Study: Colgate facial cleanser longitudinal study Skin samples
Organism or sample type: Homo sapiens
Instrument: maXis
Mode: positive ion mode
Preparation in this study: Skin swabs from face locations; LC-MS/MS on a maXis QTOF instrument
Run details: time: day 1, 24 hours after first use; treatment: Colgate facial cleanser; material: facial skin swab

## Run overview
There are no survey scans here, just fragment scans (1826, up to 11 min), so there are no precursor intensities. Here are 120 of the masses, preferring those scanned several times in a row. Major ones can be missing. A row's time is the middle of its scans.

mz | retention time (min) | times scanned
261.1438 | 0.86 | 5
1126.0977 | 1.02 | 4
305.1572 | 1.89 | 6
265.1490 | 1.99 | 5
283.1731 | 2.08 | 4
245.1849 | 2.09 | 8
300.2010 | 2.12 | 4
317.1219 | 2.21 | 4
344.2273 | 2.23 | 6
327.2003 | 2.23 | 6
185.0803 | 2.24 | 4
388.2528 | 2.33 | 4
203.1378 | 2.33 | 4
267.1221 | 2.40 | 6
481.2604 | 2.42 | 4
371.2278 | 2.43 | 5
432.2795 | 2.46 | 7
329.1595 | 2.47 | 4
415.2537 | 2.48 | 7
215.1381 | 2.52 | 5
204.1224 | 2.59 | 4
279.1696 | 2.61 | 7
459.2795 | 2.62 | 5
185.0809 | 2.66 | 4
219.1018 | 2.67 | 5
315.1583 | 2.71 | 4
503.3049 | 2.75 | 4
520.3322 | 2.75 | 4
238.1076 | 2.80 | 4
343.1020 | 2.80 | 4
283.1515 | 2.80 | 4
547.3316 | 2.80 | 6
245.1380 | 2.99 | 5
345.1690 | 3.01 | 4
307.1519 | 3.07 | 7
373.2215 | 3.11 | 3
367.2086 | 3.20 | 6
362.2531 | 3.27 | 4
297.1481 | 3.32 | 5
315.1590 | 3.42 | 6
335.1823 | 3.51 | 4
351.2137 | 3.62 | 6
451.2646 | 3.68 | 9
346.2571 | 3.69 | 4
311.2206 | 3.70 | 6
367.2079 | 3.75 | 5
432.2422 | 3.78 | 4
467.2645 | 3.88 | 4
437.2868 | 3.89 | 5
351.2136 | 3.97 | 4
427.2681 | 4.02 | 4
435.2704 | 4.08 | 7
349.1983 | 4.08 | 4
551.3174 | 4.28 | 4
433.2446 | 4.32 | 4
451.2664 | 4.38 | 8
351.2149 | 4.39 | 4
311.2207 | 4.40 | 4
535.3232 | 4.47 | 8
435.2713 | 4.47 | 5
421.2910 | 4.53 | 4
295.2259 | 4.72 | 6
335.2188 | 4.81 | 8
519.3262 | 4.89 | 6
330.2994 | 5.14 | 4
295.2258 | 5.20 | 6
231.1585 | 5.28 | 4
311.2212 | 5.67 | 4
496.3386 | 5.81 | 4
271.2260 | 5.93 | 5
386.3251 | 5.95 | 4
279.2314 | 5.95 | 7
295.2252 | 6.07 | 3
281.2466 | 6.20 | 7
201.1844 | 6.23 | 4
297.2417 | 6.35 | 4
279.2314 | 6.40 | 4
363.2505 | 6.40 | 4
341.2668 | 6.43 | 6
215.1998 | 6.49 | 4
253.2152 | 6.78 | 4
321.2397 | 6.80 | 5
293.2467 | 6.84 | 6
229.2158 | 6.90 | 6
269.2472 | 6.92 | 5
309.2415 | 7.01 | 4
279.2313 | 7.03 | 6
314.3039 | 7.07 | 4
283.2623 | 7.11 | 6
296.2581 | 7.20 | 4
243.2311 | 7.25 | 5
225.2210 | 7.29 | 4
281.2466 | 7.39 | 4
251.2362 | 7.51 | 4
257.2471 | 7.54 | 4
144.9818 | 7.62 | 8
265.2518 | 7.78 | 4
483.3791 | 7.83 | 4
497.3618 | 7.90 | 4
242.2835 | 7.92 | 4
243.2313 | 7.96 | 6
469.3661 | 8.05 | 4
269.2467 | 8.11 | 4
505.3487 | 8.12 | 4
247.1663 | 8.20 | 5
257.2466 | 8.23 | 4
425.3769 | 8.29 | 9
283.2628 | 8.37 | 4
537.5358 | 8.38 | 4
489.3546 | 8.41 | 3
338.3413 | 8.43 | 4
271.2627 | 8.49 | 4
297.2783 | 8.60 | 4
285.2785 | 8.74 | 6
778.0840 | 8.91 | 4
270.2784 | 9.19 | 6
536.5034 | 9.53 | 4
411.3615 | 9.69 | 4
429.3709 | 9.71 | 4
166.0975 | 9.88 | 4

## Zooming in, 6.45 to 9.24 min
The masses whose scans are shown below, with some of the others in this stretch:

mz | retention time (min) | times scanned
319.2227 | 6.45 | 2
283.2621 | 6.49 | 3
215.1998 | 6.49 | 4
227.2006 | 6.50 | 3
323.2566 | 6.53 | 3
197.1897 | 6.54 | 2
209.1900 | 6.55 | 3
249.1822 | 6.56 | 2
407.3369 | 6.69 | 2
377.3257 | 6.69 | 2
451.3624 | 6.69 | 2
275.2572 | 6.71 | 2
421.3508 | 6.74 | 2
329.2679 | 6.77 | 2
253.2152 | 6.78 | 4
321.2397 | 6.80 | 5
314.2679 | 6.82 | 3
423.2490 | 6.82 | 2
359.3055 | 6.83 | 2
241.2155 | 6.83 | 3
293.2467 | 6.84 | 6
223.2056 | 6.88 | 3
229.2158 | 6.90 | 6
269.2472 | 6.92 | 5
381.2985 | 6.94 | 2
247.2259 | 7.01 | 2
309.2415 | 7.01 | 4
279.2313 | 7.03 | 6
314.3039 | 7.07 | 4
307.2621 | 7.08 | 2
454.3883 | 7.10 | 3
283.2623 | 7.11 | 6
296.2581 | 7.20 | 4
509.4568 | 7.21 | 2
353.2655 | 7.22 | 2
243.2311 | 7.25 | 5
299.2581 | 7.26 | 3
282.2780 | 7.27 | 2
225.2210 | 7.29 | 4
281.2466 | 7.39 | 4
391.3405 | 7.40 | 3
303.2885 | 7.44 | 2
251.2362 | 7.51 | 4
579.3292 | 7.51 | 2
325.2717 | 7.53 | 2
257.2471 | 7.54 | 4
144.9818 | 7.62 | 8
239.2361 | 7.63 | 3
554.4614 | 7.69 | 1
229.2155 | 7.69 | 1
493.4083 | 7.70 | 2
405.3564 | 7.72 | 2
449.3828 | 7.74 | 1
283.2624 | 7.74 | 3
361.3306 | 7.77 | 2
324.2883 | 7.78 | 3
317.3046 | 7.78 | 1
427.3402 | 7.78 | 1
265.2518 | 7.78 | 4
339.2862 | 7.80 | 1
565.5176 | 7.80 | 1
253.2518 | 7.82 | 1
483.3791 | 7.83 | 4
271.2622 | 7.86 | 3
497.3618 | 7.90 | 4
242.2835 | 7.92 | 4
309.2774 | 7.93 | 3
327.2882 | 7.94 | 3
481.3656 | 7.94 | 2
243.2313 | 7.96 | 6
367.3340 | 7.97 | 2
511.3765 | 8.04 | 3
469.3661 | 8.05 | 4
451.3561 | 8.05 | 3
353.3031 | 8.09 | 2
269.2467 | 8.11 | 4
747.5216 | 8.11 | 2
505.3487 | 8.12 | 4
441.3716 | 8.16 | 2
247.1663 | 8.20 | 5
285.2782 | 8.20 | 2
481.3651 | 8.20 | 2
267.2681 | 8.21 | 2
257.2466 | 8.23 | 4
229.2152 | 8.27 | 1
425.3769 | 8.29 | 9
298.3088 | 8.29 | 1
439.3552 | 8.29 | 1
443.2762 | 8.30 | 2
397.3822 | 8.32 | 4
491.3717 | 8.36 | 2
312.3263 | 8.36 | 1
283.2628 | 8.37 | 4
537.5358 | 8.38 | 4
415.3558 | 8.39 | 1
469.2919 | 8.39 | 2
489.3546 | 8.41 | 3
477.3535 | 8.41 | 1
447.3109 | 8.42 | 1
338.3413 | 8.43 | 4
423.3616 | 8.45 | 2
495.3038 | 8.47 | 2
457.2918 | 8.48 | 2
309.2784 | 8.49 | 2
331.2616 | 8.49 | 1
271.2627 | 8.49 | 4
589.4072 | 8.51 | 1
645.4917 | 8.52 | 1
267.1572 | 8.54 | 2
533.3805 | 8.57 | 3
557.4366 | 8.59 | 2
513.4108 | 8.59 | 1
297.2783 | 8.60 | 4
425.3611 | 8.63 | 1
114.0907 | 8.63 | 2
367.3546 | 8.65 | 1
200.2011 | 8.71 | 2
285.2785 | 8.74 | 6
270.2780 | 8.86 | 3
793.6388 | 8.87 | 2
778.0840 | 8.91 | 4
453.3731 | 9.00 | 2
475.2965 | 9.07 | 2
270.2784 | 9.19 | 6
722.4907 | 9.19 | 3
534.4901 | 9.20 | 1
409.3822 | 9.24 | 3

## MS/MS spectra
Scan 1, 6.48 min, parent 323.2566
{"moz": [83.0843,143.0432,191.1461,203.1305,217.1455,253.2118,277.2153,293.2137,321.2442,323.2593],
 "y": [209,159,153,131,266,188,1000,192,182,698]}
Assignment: C20H35O3+; most likely C20H34O3 as [M+H]+. No structure assigned.

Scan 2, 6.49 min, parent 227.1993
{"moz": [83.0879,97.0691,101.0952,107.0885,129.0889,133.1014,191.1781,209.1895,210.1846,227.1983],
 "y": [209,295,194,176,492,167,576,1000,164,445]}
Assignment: Tentatively delta-Tetradecalactone, CCCCCCCCCC1CCCC(=O)O1 or a related isomer (C14H26O2, [M+H]+). Much of the strong signal is not assigned to this ion.

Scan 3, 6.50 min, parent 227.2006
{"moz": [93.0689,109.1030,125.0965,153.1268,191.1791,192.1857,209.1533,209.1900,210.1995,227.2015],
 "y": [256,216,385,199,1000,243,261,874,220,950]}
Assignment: Tentatively delta-Tetradecalactone, CCCCCCCCCC1CCCC(=O)O1 or a related isomer (C14H26O2, [M+H]+). Confidence 0.50.
Chance of each structure for C14H26O2 [M+H]+: delta-Tetradecalactone, CCCCCCCCCC1CCCC(=O)O1, p=0.36; gamma-Tetradecalactone, CCCCCCCCCCC1CCC(=O)O1, p=0.07; 8-heptyloxocan-2-one, CCCCCCCC1CCCCCC(=O)O1, p=0.04; something else, p=0.53
Annotated peaks: 93.0689 C7H9+; 125.0965 C8H13O+; 153.1268 C10H17O+ loss of C4H10O; 191.1791 C14H23+ loss of 2 H2O; 209.1900 C14H25O+ loss of H2O; 227.2015 precursor

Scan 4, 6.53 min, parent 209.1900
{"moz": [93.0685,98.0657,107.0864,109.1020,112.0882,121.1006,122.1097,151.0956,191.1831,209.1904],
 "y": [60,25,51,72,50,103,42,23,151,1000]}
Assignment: C14H25O+; most likely C14H24O as [M+H]+. No structure assigned. Confidence 0.80.
Annotated peaks: 93.0685 C7H9+; 107.0864 C8H11+; 109.1020 C8H13+; 121.1006 C9H13+ loss of C5H12O; 209.1904 precursor

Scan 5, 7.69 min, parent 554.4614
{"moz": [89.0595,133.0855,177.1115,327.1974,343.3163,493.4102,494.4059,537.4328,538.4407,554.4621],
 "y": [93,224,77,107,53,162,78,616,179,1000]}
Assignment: Tentatively CCCCCCCCCCCCCCCOCCOCCOCCOCCOCCOCCOCCO or a related isomer (C29H60O8, [M+NH4]+). Confidence 0.63.
Annotated peaks: 493.4102 C27H57O7+ loss of C2H7NO; 494.4059 C26H56NO7+ loss of C3H8O; 537.4328 C29H61O8+ loss of NH3; 554.4621 precursor

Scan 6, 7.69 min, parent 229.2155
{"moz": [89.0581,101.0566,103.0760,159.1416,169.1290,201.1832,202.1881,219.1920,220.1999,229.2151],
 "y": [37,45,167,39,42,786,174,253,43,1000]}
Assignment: Tentatively Ethyl dodecanoate, CCCCCCCCCCCC(=O)OCC or a related isomer (C14H28O2, [M+H]+). Confidence 0.56.
Annotated peaks: 103.0760 C5H11O2+; 201.1832 C12H25O2+ loss of C2H4; 229.2151 precursor

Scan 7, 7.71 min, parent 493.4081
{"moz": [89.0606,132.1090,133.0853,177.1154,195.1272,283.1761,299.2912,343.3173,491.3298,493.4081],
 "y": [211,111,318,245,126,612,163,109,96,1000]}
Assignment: Best ion formula, uncertain: C27H57O7+. A better scan would help confirm this. Confidence 0.76.
Chance of each structure for C27H56O7 [M+H]+: CCCCCCCCCCCCCCCOCCOCCOCCOCCOCCOCCO, p=0.13; something else, p=0.87
Annotated peaks: 283.1761 C12H27O7+; 343.3173 C21H43O3+; 493.4081 precursor

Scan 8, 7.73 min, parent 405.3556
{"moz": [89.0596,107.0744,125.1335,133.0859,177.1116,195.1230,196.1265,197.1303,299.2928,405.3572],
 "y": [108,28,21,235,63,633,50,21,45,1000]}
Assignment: Tentatively 2-[2-[2-(2-pentadecoxyethoxy)ethoxy]ethoxy]ethanol, CCCCCCCCCCCCCCCOCCOCCOCCOCCO or a related isomer (C23H48O5, [M+H]+). Confidence 0.65.
Annotated peaks: 195.1230 C8H19O5+; 299.2928 C19H39O2+; 405.3572 precursor

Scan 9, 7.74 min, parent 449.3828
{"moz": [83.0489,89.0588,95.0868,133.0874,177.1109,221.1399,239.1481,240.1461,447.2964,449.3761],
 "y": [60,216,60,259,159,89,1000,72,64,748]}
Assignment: Candidate ion formulas, none certain: C25H53O6+, score 0.37. Low-mass fragments fit 89.0588 C4H9O2+. Possible markers: 89.0588 (polyethylene glycol unit).

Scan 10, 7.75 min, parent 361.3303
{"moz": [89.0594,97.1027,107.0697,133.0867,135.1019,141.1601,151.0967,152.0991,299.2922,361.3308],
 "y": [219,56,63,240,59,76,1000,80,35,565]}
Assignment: Tentatively 2-[2-(2-pentadecoxyethoxy)ethoxy]ethanol, CCCCCCCCCCCCCCCOCCOCCOCCO or a related isomer (C21H44O4, [M+H]+). Confidence 0.67.
Annotated peaks: 107.0697 C4H11O3+; 135.1019 C6H15O3+; 151.0967 C6H15O4+; 361.3308 precursor

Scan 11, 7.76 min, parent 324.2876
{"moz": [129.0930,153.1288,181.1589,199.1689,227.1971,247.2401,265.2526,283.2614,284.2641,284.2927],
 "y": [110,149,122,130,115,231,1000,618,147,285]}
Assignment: Best ion formula, uncertain: C20H38NO2+. Confidence 0.64.
Annotated peaks: 181.1589 C12H21O+; 199.1689 C12H23O2+; 247.2401 C18H31+ loss of C2H7NO2; 265.2526 C18H33O+ loss of C2H5NO; 283.2614 C18H35O2+ loss of C2H3N

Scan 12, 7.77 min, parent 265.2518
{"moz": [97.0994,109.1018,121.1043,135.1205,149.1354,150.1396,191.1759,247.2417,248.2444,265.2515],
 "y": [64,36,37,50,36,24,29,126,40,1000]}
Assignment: The ion is C18H33O+.

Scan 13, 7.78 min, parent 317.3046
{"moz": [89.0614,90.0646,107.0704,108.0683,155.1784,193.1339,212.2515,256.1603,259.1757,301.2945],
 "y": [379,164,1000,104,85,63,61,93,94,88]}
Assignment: Best ion formula, uncertain: C19H41O3+. A better scan would help confirm this. Confidence 0.71.
Chance of each structure for C19H40O3 [M+H]+: 2-methoxy-3-pentadecoxypropan-1-ol, CCCCCCCCCCCCCCCOCC(CO)OC, p=0.09; 2-(2-pentadecoxyethoxy)ethanol, CCCCCCCCCCCCCCCOCCOCCO, p=0.05; something else, p=0.86
Annotated peaks: 107.0704 C4H11O3+; 155.1784 C11H23+

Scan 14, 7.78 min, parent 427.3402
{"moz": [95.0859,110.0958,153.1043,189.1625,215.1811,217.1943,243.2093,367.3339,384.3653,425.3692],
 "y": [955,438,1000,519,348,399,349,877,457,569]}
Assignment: Comes out with scan 8, and together they fit one molecule, C23H48O5, as [M+H]+ there and [M+Na]+ here. That would make the ion C23H48NaO5+.

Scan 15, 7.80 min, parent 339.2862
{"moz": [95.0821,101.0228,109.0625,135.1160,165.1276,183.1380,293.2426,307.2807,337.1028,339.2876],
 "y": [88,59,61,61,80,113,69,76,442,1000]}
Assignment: Best ion formula, uncertain: C21H39O3+. A better scan would help confirm this.

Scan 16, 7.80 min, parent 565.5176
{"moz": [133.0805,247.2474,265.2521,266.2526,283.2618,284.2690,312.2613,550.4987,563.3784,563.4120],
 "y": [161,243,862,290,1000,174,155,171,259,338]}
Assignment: The ion is C36H69O4+.

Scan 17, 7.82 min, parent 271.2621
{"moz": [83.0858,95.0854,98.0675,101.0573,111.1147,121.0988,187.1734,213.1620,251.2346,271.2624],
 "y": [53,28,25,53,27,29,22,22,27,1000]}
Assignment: C17H35O2+; most likely C17H34O2 as [M+H]+. No structure assigned.

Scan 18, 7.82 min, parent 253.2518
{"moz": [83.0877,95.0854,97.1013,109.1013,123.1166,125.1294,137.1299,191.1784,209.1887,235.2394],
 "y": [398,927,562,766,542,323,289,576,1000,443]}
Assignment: Candidate ion formulas, none certain: C17H33O+, score 0.90. If C17H33O+: peaks explained: 209.1887 C14H25O+, 191.1784 C14H23+, 123.1166 C9H15+, 109.1013 C8H13+, 97.1013 C7H13+, 95.0854 C7H11+.

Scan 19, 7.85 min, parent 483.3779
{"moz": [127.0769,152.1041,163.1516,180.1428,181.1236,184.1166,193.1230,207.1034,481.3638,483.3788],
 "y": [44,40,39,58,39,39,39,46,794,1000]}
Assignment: Best ion formula, uncertain: C30H52NaO3+. A better scan would help confirm this.

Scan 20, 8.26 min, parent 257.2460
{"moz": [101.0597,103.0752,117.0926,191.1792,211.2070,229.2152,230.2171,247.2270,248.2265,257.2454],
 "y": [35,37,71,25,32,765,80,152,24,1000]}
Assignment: Tentatively Ethyl myristate, CCCCCCCCCCCCCC(=O)OCC or a related isomer (C16H32O2, [M+H]+). Confidence 0.68. Likely class: Fatty Acyls.
Annotated peaks: 101.0597 C5H9O2+; 103.0752 C5H11O2+; 211.2070 C14H27O+ loss of C2H6O; 229.2152 C14H29O2+ loss of C2H4; 257.2454 precursor

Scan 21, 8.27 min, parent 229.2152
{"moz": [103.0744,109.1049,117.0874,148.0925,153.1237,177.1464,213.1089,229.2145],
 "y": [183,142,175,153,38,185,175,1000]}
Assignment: Best ion formula, uncertain: C14H29O2+. May be an in-source fragment.

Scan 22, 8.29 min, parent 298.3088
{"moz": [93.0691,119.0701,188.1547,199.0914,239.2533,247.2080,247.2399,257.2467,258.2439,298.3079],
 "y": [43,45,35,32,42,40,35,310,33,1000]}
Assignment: The ion is C19H40NO+. A better scan would help confirm this.

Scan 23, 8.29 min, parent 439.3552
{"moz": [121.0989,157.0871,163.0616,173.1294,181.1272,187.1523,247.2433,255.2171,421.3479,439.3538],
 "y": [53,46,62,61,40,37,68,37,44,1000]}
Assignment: Best ion formula, uncertain: C30H47O2+.

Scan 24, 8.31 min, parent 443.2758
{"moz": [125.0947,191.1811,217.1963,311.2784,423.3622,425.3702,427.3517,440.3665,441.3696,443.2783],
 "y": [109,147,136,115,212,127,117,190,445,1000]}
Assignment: Best ion formula, uncertain: C25H40NaO5+. Another ion of the same compound would help confirm this.

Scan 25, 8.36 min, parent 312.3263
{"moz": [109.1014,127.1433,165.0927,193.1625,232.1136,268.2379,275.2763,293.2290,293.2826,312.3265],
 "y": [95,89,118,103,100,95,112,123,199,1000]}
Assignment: Best ion formula, uncertain: C20H42NO+. A better scan would help confirm this.

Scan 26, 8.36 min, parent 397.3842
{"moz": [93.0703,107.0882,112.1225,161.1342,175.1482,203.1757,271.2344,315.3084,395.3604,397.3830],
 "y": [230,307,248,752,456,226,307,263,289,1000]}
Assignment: Best ion formula, uncertain: C29H49+. A better scan would help confirm this. Much of the strong signal is not assigned to this ion.

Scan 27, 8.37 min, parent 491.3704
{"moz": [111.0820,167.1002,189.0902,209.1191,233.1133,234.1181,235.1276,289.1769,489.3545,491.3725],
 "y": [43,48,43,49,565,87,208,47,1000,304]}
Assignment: Best ion formula, uncertain: C30H51O5+. A better scan would help confirm this.

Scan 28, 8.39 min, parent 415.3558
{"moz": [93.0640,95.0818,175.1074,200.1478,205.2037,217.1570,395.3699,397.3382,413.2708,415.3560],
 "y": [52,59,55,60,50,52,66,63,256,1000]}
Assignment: Best ion formula, uncertain: C28H47O2+.

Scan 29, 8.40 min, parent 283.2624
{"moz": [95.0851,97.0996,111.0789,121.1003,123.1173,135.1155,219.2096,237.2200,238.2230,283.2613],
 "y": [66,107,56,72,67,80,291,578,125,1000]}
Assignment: C18H35O2+; most likely C18H34O2 as [M+H]+. No structure assigned. Confidence 0.85.
Annotated peaks: 95.0851 C7H11+; 121.1003 C9H13+; 123.1173 C9H15+; 135.1155 C10H15+; 219.2096 C16H27+; 237.2200 C16H29O+ loss of C2H6O; 283.2613 precursor

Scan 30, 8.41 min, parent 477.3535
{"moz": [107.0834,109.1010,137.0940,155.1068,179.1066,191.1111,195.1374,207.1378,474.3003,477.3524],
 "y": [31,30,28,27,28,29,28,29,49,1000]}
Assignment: Low-mass fragments fit 109.1010 C8H13+.

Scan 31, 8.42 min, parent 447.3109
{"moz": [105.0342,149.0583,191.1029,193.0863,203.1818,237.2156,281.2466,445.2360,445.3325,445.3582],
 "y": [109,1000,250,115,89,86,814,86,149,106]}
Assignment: Best ion formula, uncertain: C27H43O5+. A better scan would help confirm this. Confidence 0.79.
Annotated peaks: 105.0342 C7H5O+; 149.0583 C9H9O2+; 193.0863 C11H13O3+; 281.2466 C18H33O2+

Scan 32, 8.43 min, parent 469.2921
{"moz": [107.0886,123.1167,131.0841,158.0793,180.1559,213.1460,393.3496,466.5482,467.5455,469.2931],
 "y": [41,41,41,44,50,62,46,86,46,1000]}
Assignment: Best ion formula, uncertain: C27H42NaO5+. Another ion of the same compound would help confirm this.

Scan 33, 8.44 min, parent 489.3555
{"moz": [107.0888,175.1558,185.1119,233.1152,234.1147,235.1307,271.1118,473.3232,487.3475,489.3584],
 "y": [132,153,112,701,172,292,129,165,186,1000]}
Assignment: Best ion formula, uncertain: C30H49O5+.

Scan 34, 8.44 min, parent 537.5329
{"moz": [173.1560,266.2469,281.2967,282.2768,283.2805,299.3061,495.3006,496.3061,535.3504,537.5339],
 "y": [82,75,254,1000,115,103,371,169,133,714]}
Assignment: C34H69N2O2+; most likely C34H68N2O2 as [M+H]+. No structure assigned. A better scan would help confirm this. Confidence 0.74.
Chance of each structure for C34H68N2O2 [M+H]+: N-[2-(hexadecanoylamino)ethyl]hexadecanamide, CCCCCCCCCCCCCCCC(=O)NCCNC(=O)CCCCCCCCCCCCCCC, p=0.15; 2-hexyl-N-[2-(2-hexyldecanoylamino)ethyl]decanamide, CCCCCCCCC(CCCCCC)C(=O)NCCNC(=O)C(CCCCCC)CCCCCCCC, p=0.03; something else, p=0.82
Annotated peaks: 266.2469 C17H32NO+; 281.2967 C18H37N2+; 282.2768 C18H36NO+; 299.3061 C18H39N2O+; 537.5339 precursor

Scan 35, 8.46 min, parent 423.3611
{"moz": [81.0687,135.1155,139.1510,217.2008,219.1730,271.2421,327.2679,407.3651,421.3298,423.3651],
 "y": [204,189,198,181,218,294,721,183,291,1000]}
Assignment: Best ion formula, uncertain: C30H47O+.

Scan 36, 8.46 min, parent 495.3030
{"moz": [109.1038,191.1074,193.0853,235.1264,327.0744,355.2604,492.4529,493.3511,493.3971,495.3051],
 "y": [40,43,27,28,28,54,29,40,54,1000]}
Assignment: Best ion formula, uncertain: C24H48O8P+. A better scan would help confirm this.

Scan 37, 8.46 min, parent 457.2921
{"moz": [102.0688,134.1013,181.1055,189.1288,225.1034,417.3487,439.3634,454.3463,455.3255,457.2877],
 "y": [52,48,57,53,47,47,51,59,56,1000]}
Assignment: The ion is C26H42NaO5+. Another ion of the same compound would help confirm this.

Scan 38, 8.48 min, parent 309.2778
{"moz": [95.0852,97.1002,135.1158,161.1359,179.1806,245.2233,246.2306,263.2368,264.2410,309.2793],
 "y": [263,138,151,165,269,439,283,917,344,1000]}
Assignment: C20H37O2+; most likely C20H36O2 as [M+H]+. No structure assigned. Confidence 0.82. Likely class: Fatty Acyls. A better scan would help confirm this.
Annotated peaks: 95.0852 C7H11+; 97.1002 C7H13+; 135.1158 C10H15+; 179.1806 C13H23+; 263.2368 C18H31O+ loss of C2H6O; 309.2793 precursor

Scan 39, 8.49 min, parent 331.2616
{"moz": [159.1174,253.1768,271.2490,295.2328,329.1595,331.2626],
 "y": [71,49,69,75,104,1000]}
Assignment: Comes out with scan 38, and the two masses fit one molecule, C20H36O2, as [M+H]+ there and [M+Na]+ here. So this ion is probably C20H36NaO2+.

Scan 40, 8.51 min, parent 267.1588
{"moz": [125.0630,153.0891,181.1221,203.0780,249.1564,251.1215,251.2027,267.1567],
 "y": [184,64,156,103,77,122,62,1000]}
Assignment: Best ion formula, uncertain: C15H23O4+.

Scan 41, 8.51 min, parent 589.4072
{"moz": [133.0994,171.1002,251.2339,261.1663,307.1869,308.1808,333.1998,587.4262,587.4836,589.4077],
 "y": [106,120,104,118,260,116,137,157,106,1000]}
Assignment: Not annotated.

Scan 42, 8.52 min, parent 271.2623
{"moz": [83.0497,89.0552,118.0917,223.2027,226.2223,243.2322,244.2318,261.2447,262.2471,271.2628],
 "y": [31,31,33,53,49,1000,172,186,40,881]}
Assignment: Tentatively Ethyl pentadecanoate, CCCCCCCCCCCCCCC(=O)OCC or a related isomer (C17H34O2, [M+H]+). A better scan would help confirm this. Confidence 0.59.
Annotated peaks: 243.2322 C15H31O2+ loss of C2H4; 271.2628 precursor

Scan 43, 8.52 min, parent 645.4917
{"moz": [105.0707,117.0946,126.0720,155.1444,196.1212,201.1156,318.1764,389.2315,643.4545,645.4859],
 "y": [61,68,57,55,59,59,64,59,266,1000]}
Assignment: Best ion formula, uncertain: C34H70NaO9+. Another ion of the same compound would help confirm this.

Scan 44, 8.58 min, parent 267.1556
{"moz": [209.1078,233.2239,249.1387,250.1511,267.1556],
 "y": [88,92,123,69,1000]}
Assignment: Best ion formula, uncertain: C13H24NaO4+. A better scan would help confirm this.

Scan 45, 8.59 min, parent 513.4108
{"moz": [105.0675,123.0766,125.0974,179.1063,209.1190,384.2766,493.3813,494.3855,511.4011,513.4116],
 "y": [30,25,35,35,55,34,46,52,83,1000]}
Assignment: Best ion formula, uncertain: C28H58NaO6+. Another ion of the same compound would help confirm this.

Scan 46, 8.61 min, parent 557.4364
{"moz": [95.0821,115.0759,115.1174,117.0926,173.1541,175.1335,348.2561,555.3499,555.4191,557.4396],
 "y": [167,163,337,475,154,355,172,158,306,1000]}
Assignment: The ion is C30H62NaO7+. Another ion of the same compound would help confirm this.

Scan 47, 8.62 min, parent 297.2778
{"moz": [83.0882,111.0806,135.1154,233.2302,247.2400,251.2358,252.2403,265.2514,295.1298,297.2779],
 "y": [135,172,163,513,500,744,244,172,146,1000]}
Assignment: Best ion formula, uncertain: C19H37O2+.

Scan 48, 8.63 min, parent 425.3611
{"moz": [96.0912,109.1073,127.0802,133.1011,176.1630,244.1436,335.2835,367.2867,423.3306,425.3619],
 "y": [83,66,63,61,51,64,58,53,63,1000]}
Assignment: Best ion formula, uncertain: C26H49O4+. A better scan would help confirm this.

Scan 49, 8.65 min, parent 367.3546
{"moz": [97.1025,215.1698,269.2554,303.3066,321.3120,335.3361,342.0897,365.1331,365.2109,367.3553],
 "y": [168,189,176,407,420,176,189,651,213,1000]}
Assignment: Best ion formula, uncertain: C24H47O2+. A better scan would help confirm this.

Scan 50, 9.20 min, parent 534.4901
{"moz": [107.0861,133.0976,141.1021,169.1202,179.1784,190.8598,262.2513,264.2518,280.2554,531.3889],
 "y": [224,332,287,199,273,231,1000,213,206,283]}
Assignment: Low-mass fragments fit 107.0861 C8H11+.

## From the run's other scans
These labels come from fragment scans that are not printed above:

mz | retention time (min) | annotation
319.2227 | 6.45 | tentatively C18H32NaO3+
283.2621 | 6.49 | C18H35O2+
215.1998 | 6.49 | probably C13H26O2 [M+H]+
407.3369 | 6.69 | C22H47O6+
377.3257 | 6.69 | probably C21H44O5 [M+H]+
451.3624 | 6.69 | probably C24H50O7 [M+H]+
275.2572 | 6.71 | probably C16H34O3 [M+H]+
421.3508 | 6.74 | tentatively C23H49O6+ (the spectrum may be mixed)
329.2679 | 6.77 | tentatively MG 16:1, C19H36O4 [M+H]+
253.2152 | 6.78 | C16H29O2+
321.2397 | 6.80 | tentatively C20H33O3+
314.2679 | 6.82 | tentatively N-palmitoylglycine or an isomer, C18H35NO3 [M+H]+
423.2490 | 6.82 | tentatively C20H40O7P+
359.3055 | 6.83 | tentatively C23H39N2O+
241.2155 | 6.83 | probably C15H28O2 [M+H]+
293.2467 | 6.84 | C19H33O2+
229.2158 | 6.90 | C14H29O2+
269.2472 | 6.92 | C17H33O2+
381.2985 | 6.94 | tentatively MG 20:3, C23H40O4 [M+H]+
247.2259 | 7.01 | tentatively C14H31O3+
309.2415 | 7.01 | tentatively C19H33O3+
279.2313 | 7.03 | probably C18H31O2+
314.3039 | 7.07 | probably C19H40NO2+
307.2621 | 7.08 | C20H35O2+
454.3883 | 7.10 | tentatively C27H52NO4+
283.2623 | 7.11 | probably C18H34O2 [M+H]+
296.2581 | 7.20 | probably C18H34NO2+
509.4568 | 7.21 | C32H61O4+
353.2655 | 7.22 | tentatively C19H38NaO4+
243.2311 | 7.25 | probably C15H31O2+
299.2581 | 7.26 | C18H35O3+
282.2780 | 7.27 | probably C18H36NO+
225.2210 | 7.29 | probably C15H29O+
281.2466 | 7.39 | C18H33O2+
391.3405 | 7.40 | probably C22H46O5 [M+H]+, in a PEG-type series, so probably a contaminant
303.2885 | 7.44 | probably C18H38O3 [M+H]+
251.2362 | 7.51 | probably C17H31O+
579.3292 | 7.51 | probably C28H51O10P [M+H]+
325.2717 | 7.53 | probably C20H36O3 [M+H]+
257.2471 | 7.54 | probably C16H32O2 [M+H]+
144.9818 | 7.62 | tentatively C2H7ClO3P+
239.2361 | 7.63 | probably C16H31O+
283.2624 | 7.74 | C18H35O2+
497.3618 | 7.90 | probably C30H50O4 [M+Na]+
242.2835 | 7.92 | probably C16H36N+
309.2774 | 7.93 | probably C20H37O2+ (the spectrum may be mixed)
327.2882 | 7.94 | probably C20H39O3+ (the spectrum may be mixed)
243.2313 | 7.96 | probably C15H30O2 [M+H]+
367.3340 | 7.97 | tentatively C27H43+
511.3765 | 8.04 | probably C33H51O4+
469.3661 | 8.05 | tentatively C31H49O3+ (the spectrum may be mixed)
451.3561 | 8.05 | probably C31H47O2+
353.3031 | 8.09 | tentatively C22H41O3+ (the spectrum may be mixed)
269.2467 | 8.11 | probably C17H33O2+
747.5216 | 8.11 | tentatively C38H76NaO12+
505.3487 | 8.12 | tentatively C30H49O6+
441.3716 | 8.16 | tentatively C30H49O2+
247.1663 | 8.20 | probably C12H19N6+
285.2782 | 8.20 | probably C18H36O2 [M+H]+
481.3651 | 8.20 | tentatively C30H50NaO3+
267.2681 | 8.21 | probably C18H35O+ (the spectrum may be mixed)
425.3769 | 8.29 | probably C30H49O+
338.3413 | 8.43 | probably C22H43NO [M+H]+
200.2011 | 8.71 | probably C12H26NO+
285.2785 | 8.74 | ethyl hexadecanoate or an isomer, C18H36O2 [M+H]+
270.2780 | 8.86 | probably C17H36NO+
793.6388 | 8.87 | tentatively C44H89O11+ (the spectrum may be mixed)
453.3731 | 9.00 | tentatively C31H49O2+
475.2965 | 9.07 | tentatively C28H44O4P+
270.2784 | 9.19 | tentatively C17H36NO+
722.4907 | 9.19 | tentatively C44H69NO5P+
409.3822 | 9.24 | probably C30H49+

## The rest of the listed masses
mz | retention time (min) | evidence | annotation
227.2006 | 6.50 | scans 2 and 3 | tentatively delta-Tetradecalactone or an isomer, C14H26O2 [M+H]+ (the spectrum may be mixed)
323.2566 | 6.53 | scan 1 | probably C20H34O3 [M+H]+
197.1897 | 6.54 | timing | probably [M+H-H2O]+ of the molecule that gives 215.1998 (C13H26O2)
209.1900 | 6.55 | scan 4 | probably C14H24O [M+H]+
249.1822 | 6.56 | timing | probably [M+Na]+ of the molecule that gives 227.2006 (tentatively delta-Tetradecalactone or an isomer)
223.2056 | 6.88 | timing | probably [M+H-H2O]+ of the molecule that gives 241.2155 (C15H28O2)
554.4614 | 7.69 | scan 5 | tentatively CCCCCCCCCCCCCCCOCCOCCOCCOCCOCCOCCOCCO or an isomer, C29H60O8 [M+NH4]+, usually a lab contaminant
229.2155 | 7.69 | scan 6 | tentatively Ethyl dodecanoate or an isomer, C14H28O2 [M+H]+
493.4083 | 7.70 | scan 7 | tentatively C27H57O7+, in a PEG-type series, so probably a contaminant
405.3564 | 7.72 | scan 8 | tentatively 2-[2-[2-(2-pentadecoxyethoxy)ethoxy]ethoxy]ethanol or an isomer, C23H48O5 [M+H]+, usually a lab contaminant
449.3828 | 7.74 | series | probably an ethoxylated polymer, one of a series with steps of C2H4O
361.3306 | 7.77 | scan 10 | tentatively 2-[2-(2-pentadecoxyethoxy)ethoxy]ethanol or an isomer, C21H44O4 [M+H]+, usually a lab contaminant
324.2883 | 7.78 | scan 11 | tentatively C20H38NO2+
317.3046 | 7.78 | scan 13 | tentatively C19H41O3+, in a PEG-type series, so probably a contaminant
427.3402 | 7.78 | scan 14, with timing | probably [M+Na]+ of the molecule that gives 405.3564 (C23H48O5), usually a lab contaminant
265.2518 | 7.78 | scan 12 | probably C18H33O+
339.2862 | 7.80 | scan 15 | tentatively C21H39O3+
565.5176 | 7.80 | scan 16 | probably C36H69O4+
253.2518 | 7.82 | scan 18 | no label
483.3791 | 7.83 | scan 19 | tentatively C30H52NaO3+
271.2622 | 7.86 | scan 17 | probably C17H34O2 [M+H]+
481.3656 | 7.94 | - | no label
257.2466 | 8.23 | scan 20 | tentatively Ethyl myristate or an isomer, C16H32O2 [M+H]+
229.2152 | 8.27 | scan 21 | tentatively C14H29O2+
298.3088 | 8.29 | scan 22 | probably C19H40NO+
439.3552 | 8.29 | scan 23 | tentatively C30H47O2+
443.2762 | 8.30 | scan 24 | tentatively C25H40NaO5+
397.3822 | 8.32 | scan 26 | tentatively C29H49+ (the spectrum may be mixed)
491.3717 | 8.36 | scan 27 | tentatively C30H51O5+
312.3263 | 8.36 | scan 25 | tentatively C20H42NO+
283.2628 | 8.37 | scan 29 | probably C18H34O2 [M+H]+
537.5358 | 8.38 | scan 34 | probably C34H68N2O2 [M+H]+
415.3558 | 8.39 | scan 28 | tentatively C28H47O2+
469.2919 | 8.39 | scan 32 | tentatively C27H42NaO5+
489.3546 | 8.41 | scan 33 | tentatively C30H49O5+
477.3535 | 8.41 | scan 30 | no label
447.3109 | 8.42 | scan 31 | tentatively C27H43O5+
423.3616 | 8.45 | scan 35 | tentatively C30H47O+
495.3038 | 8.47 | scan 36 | tentatively C24H48O8P+
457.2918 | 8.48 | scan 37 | probably C26H42NaO5+
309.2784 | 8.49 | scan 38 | probably C20H36O2 [M+H]+
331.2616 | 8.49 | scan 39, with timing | probably [M+Na]+ of the molecule that gives 309.2784 (C20H36O2)
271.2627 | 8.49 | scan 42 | tentatively Ethyl pentadecanoate or an isomer, C17H34O2 [M+H]+
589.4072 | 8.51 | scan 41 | no label
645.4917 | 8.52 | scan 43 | tentatively C34H70NaO9+
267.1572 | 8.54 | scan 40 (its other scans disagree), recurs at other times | tentatively C15H23O4+ (perhaps background, or a peak's tail)
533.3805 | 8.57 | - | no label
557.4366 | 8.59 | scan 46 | probably C30H62NaO7+
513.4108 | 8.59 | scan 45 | tentatively C28H58NaO6+
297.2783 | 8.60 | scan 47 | tentatively C19H37O2+
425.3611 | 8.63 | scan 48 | tentatively C26H49O4+
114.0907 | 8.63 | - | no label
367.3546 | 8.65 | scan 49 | tentatively C24H47O2+
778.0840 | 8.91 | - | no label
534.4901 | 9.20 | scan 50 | no label

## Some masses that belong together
- At 6.49 min, 2 masses probably come from one molecule, C13H26O2: 215.1998 [M+H]+ and 197.1897 [M+H-H2O]+.
- At 6.50 min, 2 masses probably come from one molecule, tentatively delta-Tetradecalactone or an isomer (C14H26O2): 227.2006 [M+H]+ and 249.1822 [M+Na]+.
- At 6.83 min, 2 masses probably come from one molecule, C15H28O2: 241.2155 [M+H]+ and 223.2056 [M+H-H2O]+.
- At 7.72 min, 2 masses probably come from one molecule, tentatively 2-[2-[2-(2-pentadecoxyethoxy)ethoxy]ethoxy]ethanol or an isomer (C23H48O5), usually a lab contaminant: 405.3564 [M+H]+ and 427.3402 [M+Na]+.
- At 8.49 min, 2 masses probably come from one molecule, C20H36O2: 309.2784 [M+H]+ and 331.2616 [M+Na]+.